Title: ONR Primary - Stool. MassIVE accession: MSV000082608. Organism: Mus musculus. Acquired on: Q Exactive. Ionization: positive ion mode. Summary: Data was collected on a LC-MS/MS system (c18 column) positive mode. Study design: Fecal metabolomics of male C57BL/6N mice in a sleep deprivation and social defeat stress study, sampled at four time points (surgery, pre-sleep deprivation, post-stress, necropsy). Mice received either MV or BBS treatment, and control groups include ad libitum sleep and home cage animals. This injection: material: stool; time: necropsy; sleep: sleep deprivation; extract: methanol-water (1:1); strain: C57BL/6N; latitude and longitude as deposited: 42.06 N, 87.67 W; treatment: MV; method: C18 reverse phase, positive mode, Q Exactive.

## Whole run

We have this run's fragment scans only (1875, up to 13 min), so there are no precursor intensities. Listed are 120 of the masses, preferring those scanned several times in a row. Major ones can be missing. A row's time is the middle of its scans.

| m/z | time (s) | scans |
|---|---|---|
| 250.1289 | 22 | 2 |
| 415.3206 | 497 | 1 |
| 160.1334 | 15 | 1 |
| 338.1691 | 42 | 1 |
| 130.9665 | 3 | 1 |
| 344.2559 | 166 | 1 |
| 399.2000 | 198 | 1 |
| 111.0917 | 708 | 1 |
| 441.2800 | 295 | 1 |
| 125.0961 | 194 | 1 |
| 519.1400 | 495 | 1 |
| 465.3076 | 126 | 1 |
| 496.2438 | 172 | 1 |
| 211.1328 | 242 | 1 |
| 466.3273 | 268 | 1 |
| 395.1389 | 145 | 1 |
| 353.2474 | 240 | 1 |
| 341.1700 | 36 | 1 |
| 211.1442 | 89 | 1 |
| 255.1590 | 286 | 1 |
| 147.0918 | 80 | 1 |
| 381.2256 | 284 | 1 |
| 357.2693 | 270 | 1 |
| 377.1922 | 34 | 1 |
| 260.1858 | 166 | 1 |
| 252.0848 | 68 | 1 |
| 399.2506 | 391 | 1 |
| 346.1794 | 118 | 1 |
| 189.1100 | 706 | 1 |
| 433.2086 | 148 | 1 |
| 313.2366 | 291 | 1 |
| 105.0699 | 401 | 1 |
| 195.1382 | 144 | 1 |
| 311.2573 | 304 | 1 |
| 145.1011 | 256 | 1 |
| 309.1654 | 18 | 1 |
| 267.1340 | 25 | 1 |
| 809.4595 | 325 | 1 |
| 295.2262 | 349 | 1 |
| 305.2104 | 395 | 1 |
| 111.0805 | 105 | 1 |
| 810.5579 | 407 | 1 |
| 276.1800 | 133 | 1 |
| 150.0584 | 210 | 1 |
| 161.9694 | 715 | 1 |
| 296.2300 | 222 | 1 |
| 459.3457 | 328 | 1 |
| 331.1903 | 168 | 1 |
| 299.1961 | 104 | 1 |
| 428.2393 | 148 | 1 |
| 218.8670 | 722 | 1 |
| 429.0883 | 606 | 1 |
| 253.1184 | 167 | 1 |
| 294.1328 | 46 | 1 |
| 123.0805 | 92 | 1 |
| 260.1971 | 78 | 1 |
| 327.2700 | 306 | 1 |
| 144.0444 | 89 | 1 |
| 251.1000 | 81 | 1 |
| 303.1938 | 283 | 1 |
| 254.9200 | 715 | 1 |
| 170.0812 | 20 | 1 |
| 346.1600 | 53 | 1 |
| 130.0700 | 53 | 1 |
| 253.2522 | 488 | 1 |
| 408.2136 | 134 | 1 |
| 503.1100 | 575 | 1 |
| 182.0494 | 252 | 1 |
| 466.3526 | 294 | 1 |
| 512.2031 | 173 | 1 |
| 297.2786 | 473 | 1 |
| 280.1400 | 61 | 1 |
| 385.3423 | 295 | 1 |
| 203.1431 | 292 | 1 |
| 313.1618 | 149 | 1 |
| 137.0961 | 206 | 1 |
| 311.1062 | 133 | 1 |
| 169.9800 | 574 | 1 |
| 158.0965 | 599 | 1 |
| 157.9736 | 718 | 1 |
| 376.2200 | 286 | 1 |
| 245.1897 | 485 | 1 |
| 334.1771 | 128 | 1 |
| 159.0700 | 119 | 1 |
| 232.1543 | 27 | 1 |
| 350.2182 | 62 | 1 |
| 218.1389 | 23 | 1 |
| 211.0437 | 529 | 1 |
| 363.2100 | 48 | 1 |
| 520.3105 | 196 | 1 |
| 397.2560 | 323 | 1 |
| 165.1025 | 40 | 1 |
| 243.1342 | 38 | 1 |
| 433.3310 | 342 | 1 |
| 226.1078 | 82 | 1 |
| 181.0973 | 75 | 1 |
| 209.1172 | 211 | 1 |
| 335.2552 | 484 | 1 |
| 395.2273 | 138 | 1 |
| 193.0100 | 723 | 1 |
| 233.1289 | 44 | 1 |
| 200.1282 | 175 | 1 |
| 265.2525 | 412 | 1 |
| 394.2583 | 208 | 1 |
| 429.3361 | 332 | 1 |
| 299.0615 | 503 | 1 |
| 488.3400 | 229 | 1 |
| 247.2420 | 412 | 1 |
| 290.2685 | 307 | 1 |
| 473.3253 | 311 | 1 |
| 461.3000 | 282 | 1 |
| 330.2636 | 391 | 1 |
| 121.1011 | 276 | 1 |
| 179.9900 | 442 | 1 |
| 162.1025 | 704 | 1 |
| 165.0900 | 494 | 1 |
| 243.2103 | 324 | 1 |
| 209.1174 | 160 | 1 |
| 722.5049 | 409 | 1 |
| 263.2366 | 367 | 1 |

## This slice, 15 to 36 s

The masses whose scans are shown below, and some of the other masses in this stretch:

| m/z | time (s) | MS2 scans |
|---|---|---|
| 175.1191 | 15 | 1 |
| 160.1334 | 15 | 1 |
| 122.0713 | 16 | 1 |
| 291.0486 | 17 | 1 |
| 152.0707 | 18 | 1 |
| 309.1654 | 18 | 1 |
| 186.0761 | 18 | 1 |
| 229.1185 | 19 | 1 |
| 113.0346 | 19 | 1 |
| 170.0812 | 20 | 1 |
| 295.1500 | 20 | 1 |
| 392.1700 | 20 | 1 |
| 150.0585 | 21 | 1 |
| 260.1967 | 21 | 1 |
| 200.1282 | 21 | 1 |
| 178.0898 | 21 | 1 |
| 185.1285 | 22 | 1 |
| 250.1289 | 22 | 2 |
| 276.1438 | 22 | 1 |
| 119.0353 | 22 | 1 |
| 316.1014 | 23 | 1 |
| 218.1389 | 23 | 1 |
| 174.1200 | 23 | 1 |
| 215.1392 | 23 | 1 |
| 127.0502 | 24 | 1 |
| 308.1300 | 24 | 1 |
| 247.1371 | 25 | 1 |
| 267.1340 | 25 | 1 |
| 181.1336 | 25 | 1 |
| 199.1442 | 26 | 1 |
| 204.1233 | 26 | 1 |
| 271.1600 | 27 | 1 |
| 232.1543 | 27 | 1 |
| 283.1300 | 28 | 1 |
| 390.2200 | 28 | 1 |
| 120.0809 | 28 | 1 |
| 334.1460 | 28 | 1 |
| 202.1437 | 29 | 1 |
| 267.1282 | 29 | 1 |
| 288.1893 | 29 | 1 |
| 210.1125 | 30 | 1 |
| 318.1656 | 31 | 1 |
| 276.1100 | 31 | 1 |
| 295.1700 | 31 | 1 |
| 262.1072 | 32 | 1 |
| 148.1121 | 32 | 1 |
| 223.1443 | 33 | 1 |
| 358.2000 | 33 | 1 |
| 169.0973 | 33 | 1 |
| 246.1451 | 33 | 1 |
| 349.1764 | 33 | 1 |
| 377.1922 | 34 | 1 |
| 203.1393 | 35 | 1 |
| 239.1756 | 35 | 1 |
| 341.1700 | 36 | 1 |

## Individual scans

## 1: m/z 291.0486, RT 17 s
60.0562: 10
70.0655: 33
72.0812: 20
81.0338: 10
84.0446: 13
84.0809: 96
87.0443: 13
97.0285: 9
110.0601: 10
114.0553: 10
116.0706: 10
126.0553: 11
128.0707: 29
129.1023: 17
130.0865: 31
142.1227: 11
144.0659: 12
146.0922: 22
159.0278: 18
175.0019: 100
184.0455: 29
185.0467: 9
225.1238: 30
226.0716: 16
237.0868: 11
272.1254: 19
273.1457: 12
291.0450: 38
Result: Ion formula probably C10H12KN4O4+. Another ion of the same compound would help confirm this. Confidence 0.53.
Peak formulas, by exact mass:
70.0655 C4H8N+
72.0812 C4H10N+
81.0338 C5H5O+
84.0446 C4H6NO+
84.0809 C5H10N+
87.0443 C4H7O2+
97.0285 C5H5O2+
110.0601 C6H8NO+
114.0553 C5H8NO2+
116.0706 C5H10NO2+
126.0553 C6H8NO2+
128.0707 C6H10NO2+
144.0659 C6H10NO3+

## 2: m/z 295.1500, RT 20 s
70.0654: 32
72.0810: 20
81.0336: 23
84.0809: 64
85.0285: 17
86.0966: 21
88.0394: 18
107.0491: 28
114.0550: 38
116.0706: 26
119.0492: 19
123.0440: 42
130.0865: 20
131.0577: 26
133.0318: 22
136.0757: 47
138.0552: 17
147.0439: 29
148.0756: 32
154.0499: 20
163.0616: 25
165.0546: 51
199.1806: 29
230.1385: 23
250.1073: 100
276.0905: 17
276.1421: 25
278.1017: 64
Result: Likely formula C11H22N2O7 ([M+H]+, ion C11H23N2O7+). A better scan would help confirm this. Confidence 0.88.
Peak formulas, by exact mass:
70.0654 C4H8N+
72.0810 C4H10N+
81.0336 C5H5O+
84.0809 C5H10N+
85.0285 C4H5O2+
86.0966 C5H12N+
88.0394 C3H6NO2+
107.0491 C7H7O+
114.0550 C5H8NO2+
116.0706 C5H10NO2+
119.0492 C8H7O+
123.0440 C7H7O2+
130.0865 C6H12NO2+
136.0757 C8H10NO+
138.0552 C7H8NO2+
147.0439 C9H7O2+
148.0756 C9H10NO+
154.0499 C7H8NO3+
165.0546 C9H9O3+

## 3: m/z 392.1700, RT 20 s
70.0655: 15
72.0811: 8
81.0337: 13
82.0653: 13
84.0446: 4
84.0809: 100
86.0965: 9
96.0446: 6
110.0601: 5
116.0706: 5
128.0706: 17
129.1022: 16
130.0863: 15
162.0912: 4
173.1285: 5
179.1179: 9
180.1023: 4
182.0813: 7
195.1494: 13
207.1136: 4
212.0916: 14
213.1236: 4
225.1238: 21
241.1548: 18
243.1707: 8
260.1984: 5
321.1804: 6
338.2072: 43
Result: By mass alone: 173.1285 C8H17N2O2+, 130.0863 C6H12NO2+, 129.1022 C6H13N2O+, 128.0706 C6H10NO2+, 110.0601 C6H8NO+, 96.0446 C5H6NO+, 86.0965 C5H12N+, 84.0809 C5H10N+, 82.0653 C5H8N+, 81.0337 C5H5O+, 72.0811 C4H10N+, 70.0655 C4H8N+. Commonly read as 84.0809 (lysine or pipecolate immonium), though other structures fit. Formula: undetermined. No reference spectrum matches.

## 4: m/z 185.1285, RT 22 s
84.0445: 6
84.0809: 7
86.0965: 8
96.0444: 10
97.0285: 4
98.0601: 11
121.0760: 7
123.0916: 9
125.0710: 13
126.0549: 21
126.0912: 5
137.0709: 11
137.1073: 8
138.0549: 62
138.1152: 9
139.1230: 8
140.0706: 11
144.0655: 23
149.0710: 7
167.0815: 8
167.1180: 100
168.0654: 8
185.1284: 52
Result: Ion formula probably C9H17N2O2+. Confidence 0.70.
Peak formulas, by exact mass:
84.0445 C4H6NO+
84.0809 C5H10N+
86.0965 C5H12N+
96.0444 C5H6NO+
97.0285 C5H5O2+
98.0601 C5H8NO+
121.0760 C7H9N2+
123.0916 C7H11N2+
125.0710 C6H9N2O+
126.0549 C6H8NO2+
126.0912 C7H12NO+
137.0709 C7H9N2O+
137.1073 C8H13N2+
139.1230 C8H15N2+
140.0706 C7H10NO2+
167.1180 C9H15N2O+
185.1284 C9H17N2O2+ (precursor)

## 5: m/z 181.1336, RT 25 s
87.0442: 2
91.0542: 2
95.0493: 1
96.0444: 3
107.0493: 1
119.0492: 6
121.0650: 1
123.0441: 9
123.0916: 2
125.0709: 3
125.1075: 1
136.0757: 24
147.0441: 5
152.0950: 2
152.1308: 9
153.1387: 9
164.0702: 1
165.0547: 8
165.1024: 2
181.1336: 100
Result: Ion formula probably C10H17N2O+. Confidence 0.78.
Peak formulas, by exact mass:
91.0542 C7H7+
95.0493 C6H7O+
96.0444 C5H6NO+
107.0493 C7H7O+
121.0650 C8H9O+
123.0916 C7H11N2+
125.0709 C6H9N2O+
125.1075 C7H13N2+
136.0757 C8H10NO+
153.1387 C9H17N2+
165.1024 C9H13N2O+
181.1336 C10H17N2O+ (precursor)

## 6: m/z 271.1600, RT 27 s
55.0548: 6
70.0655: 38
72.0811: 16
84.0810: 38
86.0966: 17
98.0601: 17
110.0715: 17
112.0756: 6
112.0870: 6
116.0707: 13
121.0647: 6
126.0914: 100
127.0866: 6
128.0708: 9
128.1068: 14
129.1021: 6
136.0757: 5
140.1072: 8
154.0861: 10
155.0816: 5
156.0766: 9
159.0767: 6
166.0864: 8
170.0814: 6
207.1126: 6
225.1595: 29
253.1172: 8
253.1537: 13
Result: By mass alone: 140.1072 C8H14NO+, 136.0757 C8H10NO+, 129.1021 C6H13N2O+, 128.1068 C7H14NO+, 127.0866 C6H11N2O+, 126.0914 C7H12NO+, 112.0870 C5H10N3+, 112.0756 C6H10NO+, 110.0715 C5H8N3+, 98.0601 C5H8NO+, 86.0966 C5H12N+, 84.0810 C5H10N+, 72.0811 C4H10N+, 70.0655 C4H8N+, 55.0548 C4H7+. Commonly read as 110.0715 (histidine immonium), 86.0966 (leucine or isoleucine immonium), 84.0810 (lysine or pipecolate immonium), though other structures fit. Formula: undetermined. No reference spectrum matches.

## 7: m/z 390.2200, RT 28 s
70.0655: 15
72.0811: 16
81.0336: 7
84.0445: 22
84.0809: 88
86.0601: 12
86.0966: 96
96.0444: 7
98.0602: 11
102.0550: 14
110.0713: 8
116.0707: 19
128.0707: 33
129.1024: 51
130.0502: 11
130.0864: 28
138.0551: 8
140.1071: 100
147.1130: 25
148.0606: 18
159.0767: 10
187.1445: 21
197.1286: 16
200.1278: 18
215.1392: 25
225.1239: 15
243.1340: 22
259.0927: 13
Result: By mass alone: 159.0767 C6H11N2O3+, 148.0606 C5H10NO4+, 147.1130 C6H15N2O2+, 140.1071 C8H14NO+, 138.0551 C7H8NO2+, 130.0864 C6H12NO2+, 130.0502 C5H8NO3+, 129.1024 C6H13N2O+, 128.0707 C6H10NO2+, 116.0707 C5H10NO2+, 110.0713 C5H8N3+, 102.0550 C4H8NO2+, 98.0602 C5H8NO+, 96.0444 C5H6NO+, 86.0966 C5H12N+, 86.0601 C4H8NO+, 84.0809 C5H10N+, 84.0445 C4H6NO+, 81.0336 C5H5O+, 72.0811 C4H10N+, 70.0655 C4H8N+. Commonly read as 86.0966 (leucine or isoleucine immonium), 84.0809 (lysine or pipecolate immonium), 84.0445 (glutamate or glutamine fragment), though other structures fit. Formula: undetermined. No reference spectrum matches.

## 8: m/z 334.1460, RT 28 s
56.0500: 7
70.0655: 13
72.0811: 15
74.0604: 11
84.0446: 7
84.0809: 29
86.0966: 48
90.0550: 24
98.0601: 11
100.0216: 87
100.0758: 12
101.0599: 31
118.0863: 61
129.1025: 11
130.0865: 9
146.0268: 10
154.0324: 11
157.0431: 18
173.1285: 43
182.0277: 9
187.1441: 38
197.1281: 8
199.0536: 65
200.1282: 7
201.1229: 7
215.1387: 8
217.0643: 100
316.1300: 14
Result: By mass alone: 130.0865 C6H12NO2+, 129.1025 C6H13N2O+, 118.0863 C5H12NO2+, 101.0599 C5H9O2+, 100.0758 C5H10NO+, 98.0601 C5H8NO+, 90.0550 C3H8NO2+, 86.0966 C5H12N+, 84.0809 C5H10N+, 84.0446 C4H6NO+, 74.0604 C3H8NO+, 72.0811 C4H10N+, 70.0655 C4H8N+, 56.0500 C3H6N+. Commonly read as 86.0966 (leucine or isoleucine immonium), 84.0809 (lysine or pipecolate immonium), though other structures fit. Formula: undetermined. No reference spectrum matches.

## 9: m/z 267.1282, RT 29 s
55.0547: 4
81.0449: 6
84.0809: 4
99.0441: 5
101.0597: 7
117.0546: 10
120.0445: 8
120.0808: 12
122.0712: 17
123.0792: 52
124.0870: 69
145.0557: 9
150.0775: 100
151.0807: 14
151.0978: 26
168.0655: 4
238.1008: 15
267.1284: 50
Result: Ion formula probably C12H19N4OS+. A better scan would help confirm this. Confidence 0.72.
Peak formulas, by exact mass:
55.0547 C4H7+
81.0449 C4H5N2+
84.0809 C5H10N+
120.0445 C7H6NO+
120.0808 C8H10N+
122.0712 C6H8N3+
123.0792 C6H9N3+•
124.0870 C6H10N3+
151.0978 C7H11N4+
238.1008 C11H16N3OS+
267.1284 C12H19N4OS+ (precursor)

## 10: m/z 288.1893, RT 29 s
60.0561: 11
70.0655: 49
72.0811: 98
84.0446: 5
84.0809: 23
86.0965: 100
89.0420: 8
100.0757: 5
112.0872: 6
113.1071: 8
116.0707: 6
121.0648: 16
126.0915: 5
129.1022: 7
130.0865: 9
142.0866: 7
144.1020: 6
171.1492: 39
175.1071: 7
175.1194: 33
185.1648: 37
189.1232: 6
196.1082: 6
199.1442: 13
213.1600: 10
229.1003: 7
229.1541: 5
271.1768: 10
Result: By mass alone: 86.0965 C5H12N+, 84.0809 C5H10N+, 84.0446 C4H6NO+, 72.0811 C4H10N+, 70.0655 C4H8N+. Commonly read as 86.0965 (leucine or isoleucine immonium), 84.0809 (lysine or pipecolate immonium), 70.0655 (proline immonium), though other structures fit. Formula: undetermined. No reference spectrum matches.

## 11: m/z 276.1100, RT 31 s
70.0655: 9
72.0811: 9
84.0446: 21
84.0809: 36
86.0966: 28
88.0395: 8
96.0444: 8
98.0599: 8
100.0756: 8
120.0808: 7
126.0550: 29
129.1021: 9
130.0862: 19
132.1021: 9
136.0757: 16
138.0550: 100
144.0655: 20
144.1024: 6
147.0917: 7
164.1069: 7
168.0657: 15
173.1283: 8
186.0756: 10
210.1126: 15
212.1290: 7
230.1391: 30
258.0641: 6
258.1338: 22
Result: By mass alone: 168.0657 C8H10NO3+, 164.1069 C10H14NO+, 147.0917 C9H11N2+, 144.1024 C7H14NO2+, 144.0655 C6H10NO3+, 138.0550 C7H8NO2+, 136.0757 C8H10NO+, 132.1021 C6H14NO2+, 130.0862 C6H12NO2+, 129.1021 C6H13N2O+, 126.0550 C6H8NO2+, 120.0808 C8H10N+, 100.0756 C5H10NO+, 98.0599 C5H8NO+, 96.0444 C5H6NO+, 88.0395 C3H6NO2+, 86.0966 C5H12N+, 84.0809 C5H10N+, 84.0446 C4H6NO+, 72.0811 C4H10N+, 70.0655 C4H8N+. Commonly read as 136.0757 (tyrosine immonium), 86.0966 (leucine or isoleucine immonium), 84.0809 (lysine or pipecolate immonium), though other structures fit. Formula: undetermined. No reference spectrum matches.

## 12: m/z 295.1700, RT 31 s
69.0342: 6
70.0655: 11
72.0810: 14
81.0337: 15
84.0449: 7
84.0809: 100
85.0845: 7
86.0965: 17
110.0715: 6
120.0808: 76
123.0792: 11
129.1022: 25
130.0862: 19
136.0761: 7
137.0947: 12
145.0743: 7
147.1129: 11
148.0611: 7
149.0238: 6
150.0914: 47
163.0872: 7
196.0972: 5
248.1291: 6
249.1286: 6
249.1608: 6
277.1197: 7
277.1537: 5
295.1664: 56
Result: By mass alone: 147.1129 C6H15N2O2+, 130.0862 C6H12NO2+, 129.1022 C6H13N2O+, 120.0808 C8H10N+, 110.0715 C5H8N3+, 86.0965 C5H12N+, 84.0809 C5H10N+, 84.0449 C4H6NO+, 81.0337 C5H5O+, 72.0810 C4H10N+, 70.0655 C4H8N+, 69.0342 C4H5O+. Commonly read as 120.0808 (phenylalanine immonium), 86.0965 (leucine or isoleucine immonium), 84.0809 (lysine or pipecolate immonium), though other structures fit. Formula: undetermined. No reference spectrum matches.

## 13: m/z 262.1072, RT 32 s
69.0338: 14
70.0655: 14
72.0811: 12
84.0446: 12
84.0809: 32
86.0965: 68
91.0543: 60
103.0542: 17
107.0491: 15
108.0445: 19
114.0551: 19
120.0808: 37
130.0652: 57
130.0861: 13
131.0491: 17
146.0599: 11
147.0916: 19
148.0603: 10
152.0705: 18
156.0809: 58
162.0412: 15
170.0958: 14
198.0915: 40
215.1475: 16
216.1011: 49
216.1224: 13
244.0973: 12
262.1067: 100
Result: The ion is C14H16NO4+. Confidence 0.99. Class: Carboxylic acids and derivatives.
Peak formulas, by exact mass:
69.0338 C4H5O+
70.0655 C4H8N+
72.0811 C4H10N+
84.0446 C4H6NO+
84.0809 C5H10N+
91.0543 C7H7+
103.0542 C8H7+
107.0491 C7H7O+
108.0445 C6H6NO+
114.0551 C5H8NO2+
120.0808 C8H10N+
130.0652 C9H8N+
130.0861 C6H12NO2+
131.0491 C9H7O+
146.0599 C9H8NO+
148.0603 C5H10NO4+
152.0705 C8H10NO2+
156.0809 C11H10N+
170.0958 C12H12N+
198.0915 C13H12NO+
216.1011 C13H14NO2+
244.0973 C14H14NO3+
262.1067 C14H16NO4+ (precursor)

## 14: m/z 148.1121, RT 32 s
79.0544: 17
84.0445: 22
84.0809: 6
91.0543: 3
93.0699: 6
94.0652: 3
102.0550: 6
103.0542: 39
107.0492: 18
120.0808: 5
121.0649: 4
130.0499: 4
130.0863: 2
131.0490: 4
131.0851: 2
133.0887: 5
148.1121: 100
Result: Ion formula probably C10H14N+. Possibly formed in the source. Confidence 0.57.
Peak formulas, by exact mass:
79.0544 C6H7+
84.0809 C5H10N+
91.0543 C7H7+
93.0699 C7H9+
94.0652 C6H8N+
103.0542 C8H7+
120.0808 C8H10N+
131.0851 C10H11+
148.1121 C10H14N+ (precursor)

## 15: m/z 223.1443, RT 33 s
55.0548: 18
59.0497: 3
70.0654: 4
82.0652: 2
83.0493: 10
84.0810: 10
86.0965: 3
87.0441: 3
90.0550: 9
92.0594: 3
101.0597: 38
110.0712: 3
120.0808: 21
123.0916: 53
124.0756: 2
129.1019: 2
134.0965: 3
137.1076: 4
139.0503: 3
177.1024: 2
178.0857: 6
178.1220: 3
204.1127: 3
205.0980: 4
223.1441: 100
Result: Ion formula probably C12H19N2O2+. Confidence 0.70.
Peak formulas, by exact mass:
55.0548 C4H7+
59.0497 C3H7O+
70.0654 C4H8N+
82.0652 C5H8N+
83.0493 C5H7O+
84.0810 C5H10N+
86.0965 C5H12N+
87.0441 C4H7O2+
90.0550 C3H8NO2+
101.0597 C5H9O2+
120.0808 C8H10N+
123.0916 C7H11N2+
124.0756 C7H10NO+
129.1019 C6H13N2O+
134.0965 C9H12N+
137.1076 C8H13N2+
139.0503 C6H7N2O2+
177.1024 C10H13N2O+
178.0857 C10H12NO2+
178.1220 C11H16NO+
223.1441 C12H19N2O2+ (precursor)

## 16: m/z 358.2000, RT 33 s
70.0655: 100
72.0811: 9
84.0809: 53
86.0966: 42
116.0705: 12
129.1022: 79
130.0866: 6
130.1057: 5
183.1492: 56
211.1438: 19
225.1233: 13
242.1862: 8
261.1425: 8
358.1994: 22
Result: By mass alone: 130.0866 C6H12NO2+, 129.1022 C6H13N2O+, 116.0705 C5H10NO2+, 86.0966 C5H12N+, 84.0809 C5H10N+, 72.0811 C4H10N+, 70.0655 C4H8N+. Commonly read as 86.0966 (leucine or isoleucine immonium), 84.0809 (lysine or pipecolate immonium), 70.0655 (proline immonium), though other structures fit. Candidate ion formulas, none certain: C16H29ClN5O2+, score 0.11. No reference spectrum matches.

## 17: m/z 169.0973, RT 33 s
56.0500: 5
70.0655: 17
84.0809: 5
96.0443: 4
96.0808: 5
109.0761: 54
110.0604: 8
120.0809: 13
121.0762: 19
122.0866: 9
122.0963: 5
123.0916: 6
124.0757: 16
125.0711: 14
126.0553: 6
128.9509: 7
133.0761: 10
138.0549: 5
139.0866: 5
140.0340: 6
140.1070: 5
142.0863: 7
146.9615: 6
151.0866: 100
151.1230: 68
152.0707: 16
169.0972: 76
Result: Likely formula C8H12N2O2 ([M+H]+, ion C8H13N2O2+). Confidence 0.80.
Peak formulas, by exact mass:
56.0500 C3H6N+
70.0655 C4H8N+
84.0809 C5H10N+
96.0443 C5H6NO+
96.0808 C6H10N+
109.0761 C6H9N2+
110.0604 C6H8NO+
121.0762 C7H9N2+
123.0916 C7H11N2+
124.0757 C7H10NO+
125.0711 C6H9N2O+
126.0553 C6H8NO2+
133.0761 C8H9N2+
138.0549 C7H8NO2+
139.0866 C7H11N2O+
142.0863 C7H12NO2+
151.0866 C8H11N2O+
152.0707 C8H10NO2+
169.0972 C8H13N2O2+ (precursor)

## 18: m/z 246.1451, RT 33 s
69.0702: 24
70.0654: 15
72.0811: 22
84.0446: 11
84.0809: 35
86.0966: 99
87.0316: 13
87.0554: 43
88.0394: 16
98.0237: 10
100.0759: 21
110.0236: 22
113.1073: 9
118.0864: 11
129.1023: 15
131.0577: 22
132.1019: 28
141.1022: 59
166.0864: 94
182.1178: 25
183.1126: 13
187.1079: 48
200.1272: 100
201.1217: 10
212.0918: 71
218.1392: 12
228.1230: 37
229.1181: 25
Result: Likely formula C10H19N3O4 ([M+H]+, ion C10H20N3O4+). Confidence 0.98. Class: Carboxylic acids and derivatives.
Peak formulas, by exact mass:
69.0702 C5H9+
70.0654 C4H8N+
72.0811 C4H10N+
84.0446 C4H6NO+
84.0809 C5H10N+
86.0966 C5H12N+
87.0554 C3H7N2O+
88.0394 C3H6NO2+
98.0237 C4H4NO2+
100.0759 C5H10NO+
110.0236 C5H4NO2+
113.1073 C6H13N2+
118.0864 C5H12NO2+
129.1023 C6H13N2O+
132.1019 C6H14NO2+
141.1022 C7H13N2O+
166.0864 C9H12NO2+
183.1126 C9H15N2O2+
187.1079 C8H15N2O3+
229.1181 C10H17N2O4+

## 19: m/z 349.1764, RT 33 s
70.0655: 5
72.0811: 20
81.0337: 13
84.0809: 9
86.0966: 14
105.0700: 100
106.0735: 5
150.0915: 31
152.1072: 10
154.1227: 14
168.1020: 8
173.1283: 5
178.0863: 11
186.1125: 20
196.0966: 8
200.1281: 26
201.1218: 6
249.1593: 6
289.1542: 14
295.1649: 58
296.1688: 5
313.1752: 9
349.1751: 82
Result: By mass alone: 154.1227 C9H16NO+, 152.1072 C9H14NO+, 150.0915 C9H12NO+, 105.0700 C8H9+, 86.0966 C5H12N+, 84.0809 C5H10N+, 81.0337 C5H5O+, 72.0811 C4H10N+, 70.0655 C4H8N+. Candidate ion formulas, none certain: C18H25N2O5+, score 0.31. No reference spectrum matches.

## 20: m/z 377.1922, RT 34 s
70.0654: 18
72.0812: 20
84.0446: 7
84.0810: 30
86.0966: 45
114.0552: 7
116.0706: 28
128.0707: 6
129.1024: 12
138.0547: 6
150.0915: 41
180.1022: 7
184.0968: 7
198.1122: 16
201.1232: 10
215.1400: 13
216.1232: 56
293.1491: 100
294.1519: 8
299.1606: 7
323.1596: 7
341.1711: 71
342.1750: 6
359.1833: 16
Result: Likely formula C16H28N2O8 ([M+H]+, ion C16H29N2O8+). Confidence 0.88. Class: Carboxylic acids and derivatives.
Peak formulas, by exact mass:
70.0654 C4H8N+
72.0812 C4H10N+
84.0446 C4H6NO+
84.0810 C5H10N+
86.0966 C5H12N+
114.0552 C5H8NO2+
116.0706 C5H10NO2+
128.0707 C6H10NO2+
129.1024 C6H13N2O+
138.0547 C7H8NO2+
150.0915 C9H12NO+
180.1022 C10H14NO2+
184.0968 C9H14NO3+
198.1122 C10H16NO3+
201.1232 C9H17N2O3+
215.1400 C10H19N2O3+
216.1232 C10H18NO4+
293.1491 C15H21N2O4+
299.1606 C14H23N2O5+
323.1596 C16H23N2O5+
341.1711 C16H25N2O6+
Ranked candidates for C16H28N2O8 [M+H]+:
0.09 CC(C)C(NCC(=O)C(O)C(O)C(O)CO)C(=O)N1CCCC1C(=O)O (in silico)
0.05 CC(C)C(NCC1(O)OC(CO)C(O)C1O)C(=O)N1CCCC1C(=O)O (in silico)
0.86 none of these

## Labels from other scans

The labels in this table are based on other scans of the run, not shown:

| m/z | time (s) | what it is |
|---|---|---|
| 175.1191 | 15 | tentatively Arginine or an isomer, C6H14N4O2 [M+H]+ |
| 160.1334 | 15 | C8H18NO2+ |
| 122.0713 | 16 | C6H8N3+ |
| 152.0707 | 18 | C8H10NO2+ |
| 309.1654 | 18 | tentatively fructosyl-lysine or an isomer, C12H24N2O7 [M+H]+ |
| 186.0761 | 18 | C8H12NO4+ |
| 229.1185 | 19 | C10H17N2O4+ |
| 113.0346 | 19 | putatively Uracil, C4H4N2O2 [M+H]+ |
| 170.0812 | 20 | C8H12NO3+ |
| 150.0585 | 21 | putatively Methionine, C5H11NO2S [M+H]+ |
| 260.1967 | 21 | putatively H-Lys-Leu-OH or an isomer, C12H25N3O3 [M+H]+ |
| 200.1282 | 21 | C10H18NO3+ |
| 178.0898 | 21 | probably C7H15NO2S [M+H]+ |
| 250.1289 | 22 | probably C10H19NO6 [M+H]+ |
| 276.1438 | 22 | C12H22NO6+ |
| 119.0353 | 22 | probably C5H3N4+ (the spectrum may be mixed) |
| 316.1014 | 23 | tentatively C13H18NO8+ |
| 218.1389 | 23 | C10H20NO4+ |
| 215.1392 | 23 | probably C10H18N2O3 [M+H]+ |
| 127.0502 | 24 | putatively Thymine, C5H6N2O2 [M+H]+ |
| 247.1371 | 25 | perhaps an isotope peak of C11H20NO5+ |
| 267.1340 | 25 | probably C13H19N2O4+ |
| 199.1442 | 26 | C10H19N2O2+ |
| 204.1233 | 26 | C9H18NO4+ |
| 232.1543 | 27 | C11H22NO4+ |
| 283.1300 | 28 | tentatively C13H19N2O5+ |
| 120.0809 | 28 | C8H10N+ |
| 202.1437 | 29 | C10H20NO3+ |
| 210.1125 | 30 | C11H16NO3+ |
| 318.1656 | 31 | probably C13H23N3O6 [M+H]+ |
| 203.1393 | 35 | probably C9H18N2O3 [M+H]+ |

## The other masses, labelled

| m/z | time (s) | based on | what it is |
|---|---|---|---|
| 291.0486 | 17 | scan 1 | tentatively C10H12KN4O4+ |
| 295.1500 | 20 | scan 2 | probably C11H22N2O7 [M+H]+ |
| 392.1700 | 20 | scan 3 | not assigned |
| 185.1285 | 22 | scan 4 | tentatively C9H17N2O2+ |
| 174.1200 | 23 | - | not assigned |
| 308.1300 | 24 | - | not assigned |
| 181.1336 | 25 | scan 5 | tentatively C10H17N2O+ |
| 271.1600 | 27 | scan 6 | not assigned |
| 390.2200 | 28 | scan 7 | not assigned |
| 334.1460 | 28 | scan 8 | not assigned |
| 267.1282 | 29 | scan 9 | tentatively C12H19N4OS+ |
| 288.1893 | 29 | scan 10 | not assigned |
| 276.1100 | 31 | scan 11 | not assigned |
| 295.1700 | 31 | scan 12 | not assigned |
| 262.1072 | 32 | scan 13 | C14H16NO4+ |
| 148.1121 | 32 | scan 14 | tentatively C10H14N+ |
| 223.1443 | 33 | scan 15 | tentatively C12H19N2O2+ |
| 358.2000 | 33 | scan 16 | not assigned |
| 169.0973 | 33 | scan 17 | probably C8H12N2O2 [M+H]+ |
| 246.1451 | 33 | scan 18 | probably C10H19N3O4 [M+H]+ |
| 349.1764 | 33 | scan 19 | not assigned |
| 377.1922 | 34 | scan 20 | probably C16H28N2O8 [M+H]+ |
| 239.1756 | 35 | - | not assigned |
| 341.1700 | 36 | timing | probably [M+H-2H2O]+ of the molecule that gives 377.1922 (C16H28N2O8) |

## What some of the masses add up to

- At 34 s, 2 masses probably come from one molecule, C16H28N2O8: 377.1922 [M+H]+ and 341.1700 [M+H-2H2O]+.